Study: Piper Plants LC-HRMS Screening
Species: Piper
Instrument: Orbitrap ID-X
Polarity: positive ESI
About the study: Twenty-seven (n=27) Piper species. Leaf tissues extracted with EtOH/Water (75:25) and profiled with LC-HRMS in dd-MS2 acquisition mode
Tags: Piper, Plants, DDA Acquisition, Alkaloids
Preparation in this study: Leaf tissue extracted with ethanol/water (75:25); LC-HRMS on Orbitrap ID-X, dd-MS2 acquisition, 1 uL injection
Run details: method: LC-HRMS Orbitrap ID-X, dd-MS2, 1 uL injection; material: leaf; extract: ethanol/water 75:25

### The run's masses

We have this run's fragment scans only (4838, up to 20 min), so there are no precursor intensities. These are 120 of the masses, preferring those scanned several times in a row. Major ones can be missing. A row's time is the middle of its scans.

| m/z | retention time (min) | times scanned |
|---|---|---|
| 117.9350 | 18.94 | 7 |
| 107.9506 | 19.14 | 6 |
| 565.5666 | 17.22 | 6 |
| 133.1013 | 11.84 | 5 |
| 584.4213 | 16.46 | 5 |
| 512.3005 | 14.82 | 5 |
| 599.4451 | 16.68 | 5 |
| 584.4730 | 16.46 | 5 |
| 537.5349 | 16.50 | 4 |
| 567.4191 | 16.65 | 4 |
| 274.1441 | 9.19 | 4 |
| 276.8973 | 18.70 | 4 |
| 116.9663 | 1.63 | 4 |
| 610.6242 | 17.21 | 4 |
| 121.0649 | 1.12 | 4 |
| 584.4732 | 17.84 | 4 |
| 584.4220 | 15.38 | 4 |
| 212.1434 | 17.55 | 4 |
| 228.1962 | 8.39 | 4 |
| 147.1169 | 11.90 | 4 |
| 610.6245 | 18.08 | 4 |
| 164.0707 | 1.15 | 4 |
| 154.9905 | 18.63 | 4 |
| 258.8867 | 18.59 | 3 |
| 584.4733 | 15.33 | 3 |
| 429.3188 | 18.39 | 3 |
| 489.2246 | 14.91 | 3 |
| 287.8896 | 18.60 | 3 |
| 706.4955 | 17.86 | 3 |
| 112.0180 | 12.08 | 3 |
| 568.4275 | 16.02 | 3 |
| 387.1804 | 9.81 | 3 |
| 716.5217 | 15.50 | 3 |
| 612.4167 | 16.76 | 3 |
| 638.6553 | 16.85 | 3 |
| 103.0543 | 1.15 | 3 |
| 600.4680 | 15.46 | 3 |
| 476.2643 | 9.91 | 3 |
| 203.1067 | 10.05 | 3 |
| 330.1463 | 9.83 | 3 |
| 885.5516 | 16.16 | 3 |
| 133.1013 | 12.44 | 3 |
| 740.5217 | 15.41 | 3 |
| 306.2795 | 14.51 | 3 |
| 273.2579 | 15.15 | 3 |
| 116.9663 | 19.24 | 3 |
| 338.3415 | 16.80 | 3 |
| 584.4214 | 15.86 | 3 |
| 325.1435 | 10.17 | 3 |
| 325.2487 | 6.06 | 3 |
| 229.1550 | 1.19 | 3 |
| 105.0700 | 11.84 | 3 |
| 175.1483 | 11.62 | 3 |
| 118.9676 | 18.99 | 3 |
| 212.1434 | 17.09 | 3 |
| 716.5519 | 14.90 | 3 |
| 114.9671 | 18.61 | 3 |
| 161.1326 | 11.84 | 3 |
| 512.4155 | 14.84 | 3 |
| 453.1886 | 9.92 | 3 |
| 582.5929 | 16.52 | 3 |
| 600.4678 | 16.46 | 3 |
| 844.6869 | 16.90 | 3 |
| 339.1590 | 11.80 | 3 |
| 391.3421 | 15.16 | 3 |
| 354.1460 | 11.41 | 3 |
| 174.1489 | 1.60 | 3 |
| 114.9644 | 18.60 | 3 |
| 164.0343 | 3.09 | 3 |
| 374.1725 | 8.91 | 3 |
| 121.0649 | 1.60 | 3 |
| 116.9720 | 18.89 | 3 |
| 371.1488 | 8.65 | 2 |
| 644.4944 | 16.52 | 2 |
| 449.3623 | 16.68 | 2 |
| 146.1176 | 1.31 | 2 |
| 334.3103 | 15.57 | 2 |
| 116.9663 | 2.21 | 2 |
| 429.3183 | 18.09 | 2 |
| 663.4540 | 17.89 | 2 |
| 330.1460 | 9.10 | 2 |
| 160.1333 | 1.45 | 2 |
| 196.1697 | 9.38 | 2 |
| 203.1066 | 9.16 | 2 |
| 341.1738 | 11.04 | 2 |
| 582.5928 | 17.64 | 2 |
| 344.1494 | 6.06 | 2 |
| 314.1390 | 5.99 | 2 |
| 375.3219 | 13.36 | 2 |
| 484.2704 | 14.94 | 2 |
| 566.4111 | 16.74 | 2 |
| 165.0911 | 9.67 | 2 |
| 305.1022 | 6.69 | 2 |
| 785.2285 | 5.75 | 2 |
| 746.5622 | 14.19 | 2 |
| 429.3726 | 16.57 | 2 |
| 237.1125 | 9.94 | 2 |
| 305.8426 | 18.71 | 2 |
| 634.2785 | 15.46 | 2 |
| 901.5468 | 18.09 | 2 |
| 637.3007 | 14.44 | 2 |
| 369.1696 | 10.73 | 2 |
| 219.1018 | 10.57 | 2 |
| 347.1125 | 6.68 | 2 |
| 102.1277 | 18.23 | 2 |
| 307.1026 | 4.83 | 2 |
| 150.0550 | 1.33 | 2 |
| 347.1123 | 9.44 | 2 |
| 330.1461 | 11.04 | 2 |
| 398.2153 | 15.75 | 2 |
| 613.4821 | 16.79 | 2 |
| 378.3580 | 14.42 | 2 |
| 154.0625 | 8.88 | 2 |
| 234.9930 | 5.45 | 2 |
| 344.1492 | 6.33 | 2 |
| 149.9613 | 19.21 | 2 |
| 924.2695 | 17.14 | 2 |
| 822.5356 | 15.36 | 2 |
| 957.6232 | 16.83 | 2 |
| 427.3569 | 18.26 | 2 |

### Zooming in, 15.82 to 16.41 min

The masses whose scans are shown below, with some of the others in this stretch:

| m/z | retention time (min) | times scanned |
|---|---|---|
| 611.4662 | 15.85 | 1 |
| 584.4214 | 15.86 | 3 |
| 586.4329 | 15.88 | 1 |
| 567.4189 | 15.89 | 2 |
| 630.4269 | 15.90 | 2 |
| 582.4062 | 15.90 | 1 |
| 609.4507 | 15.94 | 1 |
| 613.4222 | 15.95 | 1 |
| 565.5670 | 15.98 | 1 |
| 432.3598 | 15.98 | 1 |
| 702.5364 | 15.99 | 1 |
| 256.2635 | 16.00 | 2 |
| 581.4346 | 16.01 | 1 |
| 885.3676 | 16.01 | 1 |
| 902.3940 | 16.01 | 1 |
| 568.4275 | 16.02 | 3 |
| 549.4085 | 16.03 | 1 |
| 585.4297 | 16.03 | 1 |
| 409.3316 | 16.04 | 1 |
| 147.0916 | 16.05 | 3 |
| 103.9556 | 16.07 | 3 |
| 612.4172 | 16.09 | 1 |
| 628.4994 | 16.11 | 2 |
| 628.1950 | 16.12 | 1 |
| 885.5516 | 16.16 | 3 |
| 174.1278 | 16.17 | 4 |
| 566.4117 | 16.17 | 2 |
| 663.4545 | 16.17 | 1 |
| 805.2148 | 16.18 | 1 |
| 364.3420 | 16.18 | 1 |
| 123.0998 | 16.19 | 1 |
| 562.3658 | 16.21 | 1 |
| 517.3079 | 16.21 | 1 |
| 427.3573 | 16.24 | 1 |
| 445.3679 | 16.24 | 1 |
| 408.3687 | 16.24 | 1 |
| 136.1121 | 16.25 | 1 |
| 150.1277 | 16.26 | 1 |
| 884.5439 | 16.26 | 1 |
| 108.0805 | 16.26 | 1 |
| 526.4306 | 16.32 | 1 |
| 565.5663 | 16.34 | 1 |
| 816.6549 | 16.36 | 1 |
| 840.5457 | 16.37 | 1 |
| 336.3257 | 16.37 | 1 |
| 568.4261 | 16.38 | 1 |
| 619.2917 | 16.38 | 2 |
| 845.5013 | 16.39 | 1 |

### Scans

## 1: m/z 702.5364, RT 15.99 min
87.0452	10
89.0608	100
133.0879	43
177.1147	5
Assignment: Tentative composition C35H76NO12+.

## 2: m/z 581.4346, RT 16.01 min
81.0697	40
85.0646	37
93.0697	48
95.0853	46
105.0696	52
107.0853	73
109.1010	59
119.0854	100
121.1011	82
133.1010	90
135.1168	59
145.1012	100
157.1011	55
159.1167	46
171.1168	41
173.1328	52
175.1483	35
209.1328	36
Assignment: Formula candidates: C41H57O2+ 0.81; C33H61N2O4S+ 0.14. Under C41H57O2+: fragment formulas: 209.1328 C16H17+, 175.1483 C13H19+, 173.1328 C13H17+, 171.1168 C13H15+, 159.1167 C12H15+, 157.1011 C12H13+, 145.1012 C11H13+, 135.1168 C10H15+, 133.1010 C10H13+, 121.1011 C9H13+, 119.0854 C9H11+, 109.1010 C8H13+, 107.0853 C8H11+, 105.0696 C8H9+, 95.0853 C7H11+, 93.0697 C7H9+, 85.0646 C5H9O+, 81.0697 C6H9+.

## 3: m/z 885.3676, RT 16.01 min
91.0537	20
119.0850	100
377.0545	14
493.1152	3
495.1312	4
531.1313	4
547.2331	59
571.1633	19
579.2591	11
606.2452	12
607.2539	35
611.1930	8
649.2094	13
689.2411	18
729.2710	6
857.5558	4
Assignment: [M+H]+ of C53H58O8P2; best candidate, uncertain: CC(C)(c1ccccc1)c1ccc(OP2(=O)OCC3(CO2)COP(=O)(Oc2ccc(C(C)(C)c4ccccc4)cc2C(C)(C)c2ccccc2)OC3)c(C(C)(C)c2ccccc2)c1. This scan alone may not settle the call.
Peak formulas, by exact mass:
  m/z 91.0537 C7H7+
  m/z 119.0850 C9H11+
  m/z 377.0545 C14H19O8P2+
  m/z 531.1313 C26H29O8P2+
  m/z 571.1633 C29H33O8P2+
  m/z 606.2452 C38H40O3P2+•
  m/z 611.1930 C32H37O8P2+
  m/z 649.2094 C35H39O8P2+
  m/z 689.2411 C38H43O8P2+ (loss of C15H16)
  m/z 729.2710 C41H47O8P2+ (loss of C12H12)
Structure candidates for C53H58O8P2 [M+H]+, most likely first:
  CC(C)(c1ccccc1)c1ccc(OP2(=O)OCC3(CO2)COP(=O)(Oc2ccc(C(C)(C)c4ccccc4)cc2C(C)(C)c2ccccc2)OC3)c(C(C)(C)c2ccccc2)c1 52%
  other 48%

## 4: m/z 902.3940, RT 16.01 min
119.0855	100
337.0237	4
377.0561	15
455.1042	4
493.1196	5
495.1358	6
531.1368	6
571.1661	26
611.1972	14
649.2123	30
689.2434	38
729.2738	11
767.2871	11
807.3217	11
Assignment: Elutes with scan 3, and the two masses fit one molecule, C53H58O8P2, as [M+H]+ there and [M+NH4]+ here. That would make the ion C53H62NO8P2+.
Peak formulas, by exact mass:
  m/z 119.0855 C9H11+
  m/z 337.0237 C11H15O8P2+
  m/z 377.0561 C21H14O5P+
  m/z 571.1661 C36H28O5P+
  m/z 611.1972 C39H32O5P+
  m/z 689.2434 C38H43O8P2+
  m/z 729.2738 C41H47O8P2+ (loss of C12H15N)
  m/z 767.2871 C44H49O8P2+ (loss of C9H13N)
  m/z 807.3217 C47H53O8P2+ (loss of C6H9N)

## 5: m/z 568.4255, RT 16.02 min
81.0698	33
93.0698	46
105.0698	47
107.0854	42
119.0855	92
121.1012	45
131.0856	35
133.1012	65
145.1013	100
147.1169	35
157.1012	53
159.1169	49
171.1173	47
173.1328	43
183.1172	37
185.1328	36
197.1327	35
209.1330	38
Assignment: Tentative composition C40H55O2+. The selected precursor is its M+1 isotope peak.

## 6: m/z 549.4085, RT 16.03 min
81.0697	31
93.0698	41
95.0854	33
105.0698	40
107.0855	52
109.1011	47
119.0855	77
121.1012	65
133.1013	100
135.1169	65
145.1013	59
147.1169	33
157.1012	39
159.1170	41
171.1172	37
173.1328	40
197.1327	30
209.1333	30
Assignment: Tentative composition C40H53O+.
Peak formulas, by exact mass:
  m/z 81.0697 C6H9+
  m/z 93.0698 C7H9+
  m/z 95.0854 C7H11+
  m/z 105.0698 C8H9+
  m/z 107.0855 C8H11+
  m/z 109.1011 C8H13+
  m/z 119.0855 C9H11+
  m/z 121.1012 C9H13+
  m/z 133.1013 C10H13+
  m/z 135.1169 C10H15+
  m/z 145.1013 C11H13+
  m/z 147.1169 C11H15+
  m/z 157.1012 C12H13+
  m/z 159.1170 C12H15+
  m/z 171.1172 C13H15+
  m/z 173.1328 C13H17+
  m/z 197.1327 C15H17+

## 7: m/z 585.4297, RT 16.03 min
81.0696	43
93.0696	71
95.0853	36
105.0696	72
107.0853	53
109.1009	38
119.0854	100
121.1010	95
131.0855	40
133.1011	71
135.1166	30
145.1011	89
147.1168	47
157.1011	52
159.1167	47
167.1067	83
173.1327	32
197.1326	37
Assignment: Formula C40H56O3, ion [M+H]+. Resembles Antheraxanthin (CC(C=CC=C(C)C=CC1=C(C)CC(O)CC1(C)C)=CC=CC=C(C)C=CC=C(C)C=CC12OC1(C)CC(O)CC2(C)C) but not peak for peak; possibly an isomer. Compound class: Prenol lipids.
Peak formulas, by exact mass:
  m/z 93.0696 C7H9+
  m/z 95.0853 C7H11+
  m/z 105.0696 C8H9+
  m/z 107.0853 C8H11+
  m/z 109.1009 C8H13+
  m/z 119.0854 C9H11+
  m/z 121.1010 C9H13+
  m/z 131.0855 C10H11+
  m/z 133.1011 C10H13+
  m/z 135.1166 C10H15+
  m/z 145.1011 C11H13+
  m/z 147.1168 C11H15+
  m/z 157.1011 C12H13+
  m/z 159.1167 C12H15+
  m/z 173.1327 C13H17+
  m/z 197.1326 C15H17+

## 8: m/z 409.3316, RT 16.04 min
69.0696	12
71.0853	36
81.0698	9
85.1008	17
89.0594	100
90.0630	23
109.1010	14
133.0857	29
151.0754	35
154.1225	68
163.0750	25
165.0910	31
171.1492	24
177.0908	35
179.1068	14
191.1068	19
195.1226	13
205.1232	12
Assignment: Tentative composition C25H45O4+.
Peak formulas, by exact mass:
  m/z 69.0696 C5H9+
  m/z 71.0853 C5H11+
  m/z 81.0698 C6H9+
  m/z 85.1008 C6H13+
  m/z 109.1010 C8H13+
  m/z 151.0754 C9H11O2+
  m/z 163.0750 C10H11O2+
  m/z 165.0910 C10H13O2+
  m/z 177.0908 C11H13O2+
  m/z 179.1068 C11H15O2+
  m/z 191.1068 C12H15O2+

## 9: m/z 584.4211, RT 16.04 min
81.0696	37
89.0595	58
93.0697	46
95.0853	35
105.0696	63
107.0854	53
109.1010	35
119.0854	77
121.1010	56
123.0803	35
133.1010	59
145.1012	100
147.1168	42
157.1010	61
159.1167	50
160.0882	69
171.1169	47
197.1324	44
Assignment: Fragments with one fitting formula: 171.1169 C13H15+, 159.1167 C12H15+, 157.1010 C12H13+, 147.1168 C11H15+, 145.1012 C11H13+, 133.1010 C10H13+, 123.0803 C8H11O+, 121.1010 C9H13+, 119.0854 C9H11+, 109.1010 C8H13+, 107.0854 C8H11+, 105.0696 C8H9+, 95.0853 C7H11+, 93.0697 C7H9+, 89.0595 C4H9O2+, 81.0696 C6H9+.

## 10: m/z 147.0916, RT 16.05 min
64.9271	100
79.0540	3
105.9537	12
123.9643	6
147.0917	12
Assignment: Tentative composition C9H11N2+. The call may need more than this one scan. Some main peaks are unassigned, so the spectrum may be mixed.

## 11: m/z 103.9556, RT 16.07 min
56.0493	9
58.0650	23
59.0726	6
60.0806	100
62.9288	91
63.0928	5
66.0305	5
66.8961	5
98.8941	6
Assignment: Not annotated.

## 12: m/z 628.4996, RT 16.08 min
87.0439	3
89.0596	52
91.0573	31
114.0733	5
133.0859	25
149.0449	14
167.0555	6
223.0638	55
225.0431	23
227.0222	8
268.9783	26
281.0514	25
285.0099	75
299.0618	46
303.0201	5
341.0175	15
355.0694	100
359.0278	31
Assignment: Fragments with one fitting formula: 133.0859 C6H13O3+, 89.0596 C4H9O2+.

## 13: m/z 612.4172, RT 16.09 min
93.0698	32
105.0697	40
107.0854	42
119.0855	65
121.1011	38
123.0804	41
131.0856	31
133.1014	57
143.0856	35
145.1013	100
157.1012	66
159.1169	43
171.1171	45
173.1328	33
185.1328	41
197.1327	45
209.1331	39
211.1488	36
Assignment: Fragments with one fitting formula: 173.1328 C13H17+, 171.1171 C13H15+, 159.1169 C12H15+, 157.1012 C12H13+, 145.1013 C11H13+, 143.0856 C11H11+, 133.1014 C10H13+, 131.0856 C10H11+, 123.0804 C8H11O+, 121.1011 C9H13+, 119.0855 C9H11+, 107.0854 C8H11+, 105.0697 C8H9+, 93.0698 C7H9+.

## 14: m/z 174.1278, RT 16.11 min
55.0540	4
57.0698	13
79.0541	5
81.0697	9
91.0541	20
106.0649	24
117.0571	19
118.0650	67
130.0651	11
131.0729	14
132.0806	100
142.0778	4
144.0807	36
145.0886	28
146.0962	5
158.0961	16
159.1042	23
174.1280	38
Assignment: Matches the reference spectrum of 2,2,4-Trimethyl-1,2-dihydroquinoline. Formula C12H15N, ion [M+H]+, structure CC1=CC(C)(C)Nc2ccccc21. (Organoheterocyclic compounds / Quinolines and derivatives).
Peak formulas, by exact mass:
  m/z 57.0698 C4H9+ (loss of C8H7N)
  m/z 79.0541 C6H7+ (loss of C6H9N)
  m/z 91.0541 C7H7+ (loss of C5H9N)
  m/z 106.0649 C7H8N+ (loss of C5H8)
  m/z 117.0571 C8H7N+•
  m/z 118.0650 C8H8N+ (loss of C4H8)
  m/z 130.0651 C9H8N+ (loss of C3H8)
  m/z 131.0729 C9H9N+•
  m/z 132.0806 C9H10N+ (loss of C3H6)
  m/z 144.0807 C10H10N+ (loss of C2H6)
  m/z 145.0886 C10H11N+•
  m/z 146.0962 C10H12N+ (loss of C2H4)
  m/z 158.0961 C11H12N+ (loss of CH4)
  m/z 159.1042 C11H13N+•
  m/z 174.1280 precursor

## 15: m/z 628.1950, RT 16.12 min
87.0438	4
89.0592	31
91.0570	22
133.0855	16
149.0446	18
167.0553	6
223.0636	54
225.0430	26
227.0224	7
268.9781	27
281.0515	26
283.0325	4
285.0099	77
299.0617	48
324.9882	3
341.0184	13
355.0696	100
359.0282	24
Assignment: Fragments with one fitting formula: 133.0855 C6H13O3+, 89.0592 C4H9O2+.

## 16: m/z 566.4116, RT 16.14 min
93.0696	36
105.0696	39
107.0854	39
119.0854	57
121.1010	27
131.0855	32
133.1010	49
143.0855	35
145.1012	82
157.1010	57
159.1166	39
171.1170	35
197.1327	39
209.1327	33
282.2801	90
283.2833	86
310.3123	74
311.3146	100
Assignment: Fragments with one fitting formula: 171.1170 C13H15+, 159.1166 C12H15+, 157.1010 C12H13+, 145.1012 C11H13+, 143.0855 C11H11+, 133.1010 C10H13+, 131.0855 C10H11+, 121.1010 C9H13+, 119.0854 C9H11+, 107.0854 C8H11+, 105.0696 C8H9+, 93.0696 C7H9+.

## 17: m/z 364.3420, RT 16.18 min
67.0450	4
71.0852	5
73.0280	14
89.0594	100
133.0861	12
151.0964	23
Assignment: Tentatively 2-[2-(2-tetradecoxyethoxy)ethoxy]ethanol, CCCCCCCCCCCCCCOCCOCCOCCO or a related isomer (C20H42O4, [M+NH4]+). Likely class: Organooxygen compounds.
Peak formulas, by exact mass:
  m/z 71.0852 C5H11+
  m/z 73.0280 C3H5O2+
  m/z 151.0964 C6H15O4+

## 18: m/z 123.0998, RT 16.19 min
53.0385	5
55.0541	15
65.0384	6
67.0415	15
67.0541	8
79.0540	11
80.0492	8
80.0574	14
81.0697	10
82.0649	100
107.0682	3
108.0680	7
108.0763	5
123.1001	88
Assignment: Not annotated.

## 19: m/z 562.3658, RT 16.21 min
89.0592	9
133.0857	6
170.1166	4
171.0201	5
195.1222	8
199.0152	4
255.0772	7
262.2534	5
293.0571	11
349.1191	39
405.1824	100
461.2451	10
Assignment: Formula candidates: C32H53NO5P+ 0.23. Fragments with one fitting formula: 133.0857 C6H13O3+, 89.0592 C4H9O2+.

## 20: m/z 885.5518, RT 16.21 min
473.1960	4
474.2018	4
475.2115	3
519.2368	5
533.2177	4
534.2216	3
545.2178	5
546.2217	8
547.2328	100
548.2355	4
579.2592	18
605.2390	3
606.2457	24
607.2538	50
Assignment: Tentatively Pheophytin-b, C=Cc1c(C)c2cc3nc(c4c5[nH]c(cc6nc(cc1[nH]2)C(C=O)=C6CC)c(C)c5C(=O)C4C(=O)OC)C(CCC(=O)OCC=C(C)CCCC(C)CCCC(C)CCCC(C)C)C3C or a related isomer (C55H72N4O6, [M+H]+). Likely class: Tetrapyrroles and derivatives.
Peak formulas, by exact mass:
  m/z 474.2018 C27H28N3O5+
  m/z 519.2368 C32H31N4O3+
  m/z 545.2178 C33H29N4O4+
  m/z 547.2328 C33H31N4O4+
  m/z 579.2592 C34H35N4O5+
  m/z 606.2457 C35H34N4O6+•
  m/z 607.2538 C35H35N4O6+

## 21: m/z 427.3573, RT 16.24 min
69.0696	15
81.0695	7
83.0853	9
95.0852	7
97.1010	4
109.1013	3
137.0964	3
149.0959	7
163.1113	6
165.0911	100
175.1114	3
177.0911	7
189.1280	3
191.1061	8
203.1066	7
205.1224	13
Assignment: Composition C29H47O2+; not identified further. Likely class: Prenol lipids.
Peak formulas, by exact mass:
  m/z 69.0696 C5H9+
  m/z 81.0695 C6H9+
  m/z 83.0853 C6H11+
  m/z 95.0852 C7H11+
  m/z 149.0959 C10H13O+
  m/z 163.1113 C11H15O+
  m/z 165.0911 C10H13O2+
  m/z 177.0911 C11H13O2+
  m/z 191.1061 C12H15O2+
  m/z 203.1066 C13H15O2+
  m/z 205.1224 C13H17O2+

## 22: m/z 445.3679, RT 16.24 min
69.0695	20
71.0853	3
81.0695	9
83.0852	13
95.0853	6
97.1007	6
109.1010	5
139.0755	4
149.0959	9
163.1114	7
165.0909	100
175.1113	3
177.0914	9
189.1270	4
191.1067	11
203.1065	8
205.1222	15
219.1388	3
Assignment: Composition C29H49O3+; not identified further. Likely class: Prenol lipids.
Peak formulas, by exact mass:
  m/z 69.0695 C5H9+
  m/z 81.0695 C6H9+
  m/z 83.0852 C6H11+
  m/z 95.0853 C7H11+
  m/z 97.1007 C7H13+
  m/z 109.1010 C8H13+
  m/z 139.0755 C8H11O2+
  m/z 149.0959 C10H13O+
  m/z 163.1114 C11H15O+
  m/z 165.0909 C10H13O2+
  m/z 177.0914 C11H13O2+
  m/z 191.1067 C12H15O2+
  m/z 203.1065 C13H15O2+
  m/z 205.1222 C13H17O2+

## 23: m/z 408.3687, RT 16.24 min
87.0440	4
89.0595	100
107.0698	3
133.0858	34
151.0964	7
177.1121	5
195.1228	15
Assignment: Tentatively 2-[2-[2-(2-tetradecoxyethoxy)ethoxy]ethoxy]ethanol, CCCCCCCCCCCCCCOCCOCCOCCOCCO or a related isomer (C22H46O5, [M+NH4]+). Likely class: Organooxygen compounds.
Peak formulas, by exact mass:
  m/z 151.0964 C6H15O4+
  m/z 195.1228 C8H19O5+

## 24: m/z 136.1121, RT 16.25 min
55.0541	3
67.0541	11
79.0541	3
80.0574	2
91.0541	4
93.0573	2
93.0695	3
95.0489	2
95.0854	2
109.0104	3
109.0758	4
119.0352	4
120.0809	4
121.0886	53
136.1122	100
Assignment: Composition C9H14N+; not identified further.
Peak formulas, by exact mass:
  m/z 55.0541 C4H7+ (loss of C5H7N)
  m/z 67.0541 C5H7+ (loss of C4H7N)
  m/z 79.0541 C6H7+ (loss of C3H7N)
  m/z 91.0541 C7H7+ (loss of C2H7N)
  m/z 93.0695 C7H9+ (loss of C2H5N)
  m/z 120.0809 C8H10N+ (loss of CH4)
  m/z 121.0886 C8H11N+•
  m/z 136.1122 precursor

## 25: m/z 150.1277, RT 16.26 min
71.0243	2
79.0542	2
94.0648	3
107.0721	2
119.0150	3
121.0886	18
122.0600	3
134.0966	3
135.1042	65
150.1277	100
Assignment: Composition C10H16N+; not identified further.
Peak formulas, by exact mass:
  m/z 121.0886 C8H11N+•
  m/z 134.0966 C9H12N+ (loss of CH4)
  m/z 135.1042 C9H13N+•
  m/z 150.1277 precursor

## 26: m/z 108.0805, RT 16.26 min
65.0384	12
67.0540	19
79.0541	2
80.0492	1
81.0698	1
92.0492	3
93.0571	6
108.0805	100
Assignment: Composition C7H10N+; not identified further. Likely class: Pyridines and derivatives.
Peak formulas, by exact mass:
  m/z 65.0384 C5H5+ (loss of C2H5N)
  m/z 67.0540 C5H7+ (loss of C2H3N)
  m/z 79.0541 C6H7+ (loss of CH3N)
  m/z 80.0492 C5H6N+ (loss of C2H4)
  m/z 81.0698 C6H9+ (loss of HCN)
  m/z 92.0492 C6H6N+ (loss of CH4)
  m/z 93.0571 C6H7N+•
  m/z 108.0805 precursor

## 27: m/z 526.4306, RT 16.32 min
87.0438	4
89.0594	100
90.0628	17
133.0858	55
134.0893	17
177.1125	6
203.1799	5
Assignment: C27H60NO8+; most likely C27H56O8 as [M+NH4]+. No structure assigned. Likely class: Organooxygen compounds.
Peak formulas, by exact mass:
  m/z 87.0438 C4H7O2+
  m/z 203.1799 C15H23+
Structure candidates for C27H56O8 [M+NH4]+, most likely first:
  CCCCCCCCCCCCCOCCOCCOCCOCCOCCOCCOCCO 18%
  CCCCCCCCCCCC(C)OCCOCCOCCOCCOCCOCCOCCO (in silico) 6%
  other 76%

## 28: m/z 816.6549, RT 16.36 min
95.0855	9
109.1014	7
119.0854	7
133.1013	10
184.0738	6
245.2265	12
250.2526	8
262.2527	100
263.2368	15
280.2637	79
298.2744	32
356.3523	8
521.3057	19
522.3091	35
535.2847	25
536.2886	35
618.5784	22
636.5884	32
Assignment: Likely the lipid HexCer 40:1;O4 (C46H89NO10, [M+H]+).
Peak formulas, by exact mass:
  m/z 95.0855 C7H11+
  m/z 109.1014 C8H13+
  m/z 119.0854 C9H11+
  m/z 133.1013 C10H13+
  m/z 245.2265 C18H29+
  m/z 250.2526 C17H32N+
  m/z 262.2527 C18H32N+
  m/z 263.2368 C18H31O+
  m/z 280.2637 C18H34NO+
  m/z 298.2744 C18H36NO2+
  m/z 356.3523 C22H46NO2+

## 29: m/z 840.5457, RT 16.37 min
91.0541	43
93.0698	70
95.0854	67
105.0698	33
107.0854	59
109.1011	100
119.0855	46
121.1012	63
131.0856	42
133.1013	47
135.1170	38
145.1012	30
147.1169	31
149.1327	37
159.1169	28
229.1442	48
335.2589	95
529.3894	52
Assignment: Fragments with one fitting formula: 159.1169 C12H15+, 149.1327 C11H17+, 147.1169 C11H15+, 145.1012 C11H13+, 135.1170 C10H15+, 133.1013 C10H13+, 131.0856 C10H11+, 121.1012 C9H13+, 119.0855 C9H11+, 109.1011 C8H13+, 107.0854 C8H11+, 105.0698 C8H9+, 95.0854 C7H11+, 93.0698 C7H9+, 91.0541 C7H7+.

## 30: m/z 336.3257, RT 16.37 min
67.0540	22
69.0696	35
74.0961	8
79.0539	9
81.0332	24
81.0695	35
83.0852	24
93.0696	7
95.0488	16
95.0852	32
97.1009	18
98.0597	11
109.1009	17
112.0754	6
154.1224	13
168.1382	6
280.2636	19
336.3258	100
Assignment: A weak lead: FA 18:2 amide of isobutylamine, C22H41NO, [M+H]+.
Peak formulas, by exact mass:
  m/z 67.0540 C5H7+
  m/z 69.0696 C5H9+
  m/z 74.0961 C4H12N+
  m/z 79.0539 C6H7+
  m/z 81.0332 C5H5O+
  m/z 81.0695 C6H9+
  m/z 83.0852 C6H11+
  m/z 93.0696 C7H9+
  m/z 95.0488 C6H7O+
  m/z 95.0852 C7H11+
  m/z 97.1009 C7H13+
  m/z 98.0597 C5H8NO+
  m/z 109.1009 C8H13+
  m/z 112.0754 C6H10NO+
  m/z 154.1224 C9H16NO+ (loss of C13H26)
  m/z 168.1382 C10H18NO+ (loss of C12H24)
  m/z 280.2636 C18H34NO+ (loss of C4H8)
  m/z 336.3258 precursor

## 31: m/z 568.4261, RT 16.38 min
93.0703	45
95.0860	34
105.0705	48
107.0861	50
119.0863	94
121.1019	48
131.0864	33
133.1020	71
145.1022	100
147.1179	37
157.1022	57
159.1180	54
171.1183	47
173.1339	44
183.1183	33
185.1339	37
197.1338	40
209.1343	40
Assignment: Unknown.

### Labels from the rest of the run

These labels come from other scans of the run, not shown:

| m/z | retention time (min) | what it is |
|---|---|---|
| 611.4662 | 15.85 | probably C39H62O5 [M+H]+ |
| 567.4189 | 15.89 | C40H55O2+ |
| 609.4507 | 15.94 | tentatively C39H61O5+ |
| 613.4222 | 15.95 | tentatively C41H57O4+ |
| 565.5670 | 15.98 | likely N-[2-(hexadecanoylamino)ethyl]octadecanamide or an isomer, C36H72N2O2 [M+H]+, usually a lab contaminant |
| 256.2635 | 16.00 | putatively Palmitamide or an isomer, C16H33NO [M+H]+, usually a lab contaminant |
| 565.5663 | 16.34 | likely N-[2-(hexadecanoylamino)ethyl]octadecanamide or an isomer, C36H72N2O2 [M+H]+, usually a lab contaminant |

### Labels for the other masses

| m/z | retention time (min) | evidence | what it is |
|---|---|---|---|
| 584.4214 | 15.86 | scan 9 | unlabelled |
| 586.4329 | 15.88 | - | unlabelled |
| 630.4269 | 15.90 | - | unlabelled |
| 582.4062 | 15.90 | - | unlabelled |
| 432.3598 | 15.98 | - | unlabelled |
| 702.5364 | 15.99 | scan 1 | tentatively C35H76NO12+ |
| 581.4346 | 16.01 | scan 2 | unlabelled |
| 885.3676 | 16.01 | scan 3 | tentatively CC(C)(c1ccccc1)c1ccc(OP2(=O)OCC3(CO2)COP(=O)(Oc2ccc(C(C)(C)c4ccccc4)cc2C(C)(C)c2ccccc2)OC3)c(C(C)(C)c2ccccc2)c1, C53H58O8P2 [M+H]+, usually a lab contaminant |
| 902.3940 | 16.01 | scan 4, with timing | probably [M+NH4]+ of the molecule that gives 885.3676 (C53H58O8P2), usually a lab contaminant |
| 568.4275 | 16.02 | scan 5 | perhaps an isotope peak of C40H55O2+ |
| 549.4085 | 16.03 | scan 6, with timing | probably [M+H-2H2O]+ of the molecule that gives 585.4297 (tentatively Antheraxanthin or an isomer) |
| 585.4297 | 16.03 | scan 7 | tentatively Antheraxanthin or an isomer, C40H56O3 [M+H]+ |
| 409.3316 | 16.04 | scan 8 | tentatively C25H45O4+ |
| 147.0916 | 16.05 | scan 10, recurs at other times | tentatively C9H11N2+ (the spectrum may be mixed) (perhaps background, or a peak's tail) |
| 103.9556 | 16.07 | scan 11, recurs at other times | unlabelled (perhaps background, or a peak's tail) |
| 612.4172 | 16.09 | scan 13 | unlabelled |
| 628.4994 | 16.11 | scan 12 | unlabelled |
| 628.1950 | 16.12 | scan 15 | unlabelled |
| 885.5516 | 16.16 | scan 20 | tentatively Pheophytin-b or an isomer, C55H72N4O6 [M+H]+ |
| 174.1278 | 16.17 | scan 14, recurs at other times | putatively 2,2,4-Trimethyl-1,2-dihydroquinoline, C12H15N [M+H]+, usually a lab contaminant (perhaps background, or a peak's tail) |
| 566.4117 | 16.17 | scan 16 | unlabelled |
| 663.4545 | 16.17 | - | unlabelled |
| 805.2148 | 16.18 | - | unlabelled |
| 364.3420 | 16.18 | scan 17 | tentatively 2-[2-(2-tetradecoxyethoxy)ethoxy]ethanol or an isomer, C20H42O4 [M+NH4]+, usually a lab contaminant |
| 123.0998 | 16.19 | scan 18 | unlabelled |
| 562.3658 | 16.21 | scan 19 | unlabelled |
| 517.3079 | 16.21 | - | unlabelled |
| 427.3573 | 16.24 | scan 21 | C29H47O2+ |
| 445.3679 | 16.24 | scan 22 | C29H49O3+ |
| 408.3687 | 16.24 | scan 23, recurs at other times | tentatively 2-[2-[2-(2-tetradecoxyethoxy)ethoxy]ethoxy]ethanol or an isomer, C22H46O5 [M+NH4]+, usually a lab contaminant (perhaps background, or a peak's tail) |
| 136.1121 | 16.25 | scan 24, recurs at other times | C9H14N+ (perhaps background, or a peak's tail) |
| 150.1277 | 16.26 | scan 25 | C10H16N+ |
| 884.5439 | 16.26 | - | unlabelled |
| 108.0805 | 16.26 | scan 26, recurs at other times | C7H10N+ (perhaps background, or a peak's tail) |
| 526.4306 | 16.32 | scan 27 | probably C27H56O8 [M+NH4]+ |
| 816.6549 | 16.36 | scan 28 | likely HexCer 40:1;O4, C46H89NO10 [M+H]+ |
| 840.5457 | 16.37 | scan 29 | unlabelled |
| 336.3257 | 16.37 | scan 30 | tentatively FA 18:2 amide of isobutylamine, C22H41NO [M+H]+ |
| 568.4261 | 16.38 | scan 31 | unlabelled |
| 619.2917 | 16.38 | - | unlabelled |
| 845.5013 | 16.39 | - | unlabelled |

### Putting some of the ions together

- At 16.01 min, 2 masses probably come from one molecule, tentatively CC(C)(c1ccccc1)c1ccc(OP2(=O)OCC3(CO2)COP(=O)(Oc2ccc(C(C)(C)c4ccccc4)cc2C(C)(C)c2ccccc2)OC3)c(C(C)(C)c2ccccc2)c1 (C53H58O8P2), usually a lab contaminant: 885.3676 [M+H]+ and 902.3940 [M+NH4]+.
- At 16.03 min, 2 masses probably come from one molecule, tentatively Antheraxanthin or an isomer (C40H56O3): 585.4297 [M+H]+ and 549.4085 [M+H-2H2O]+.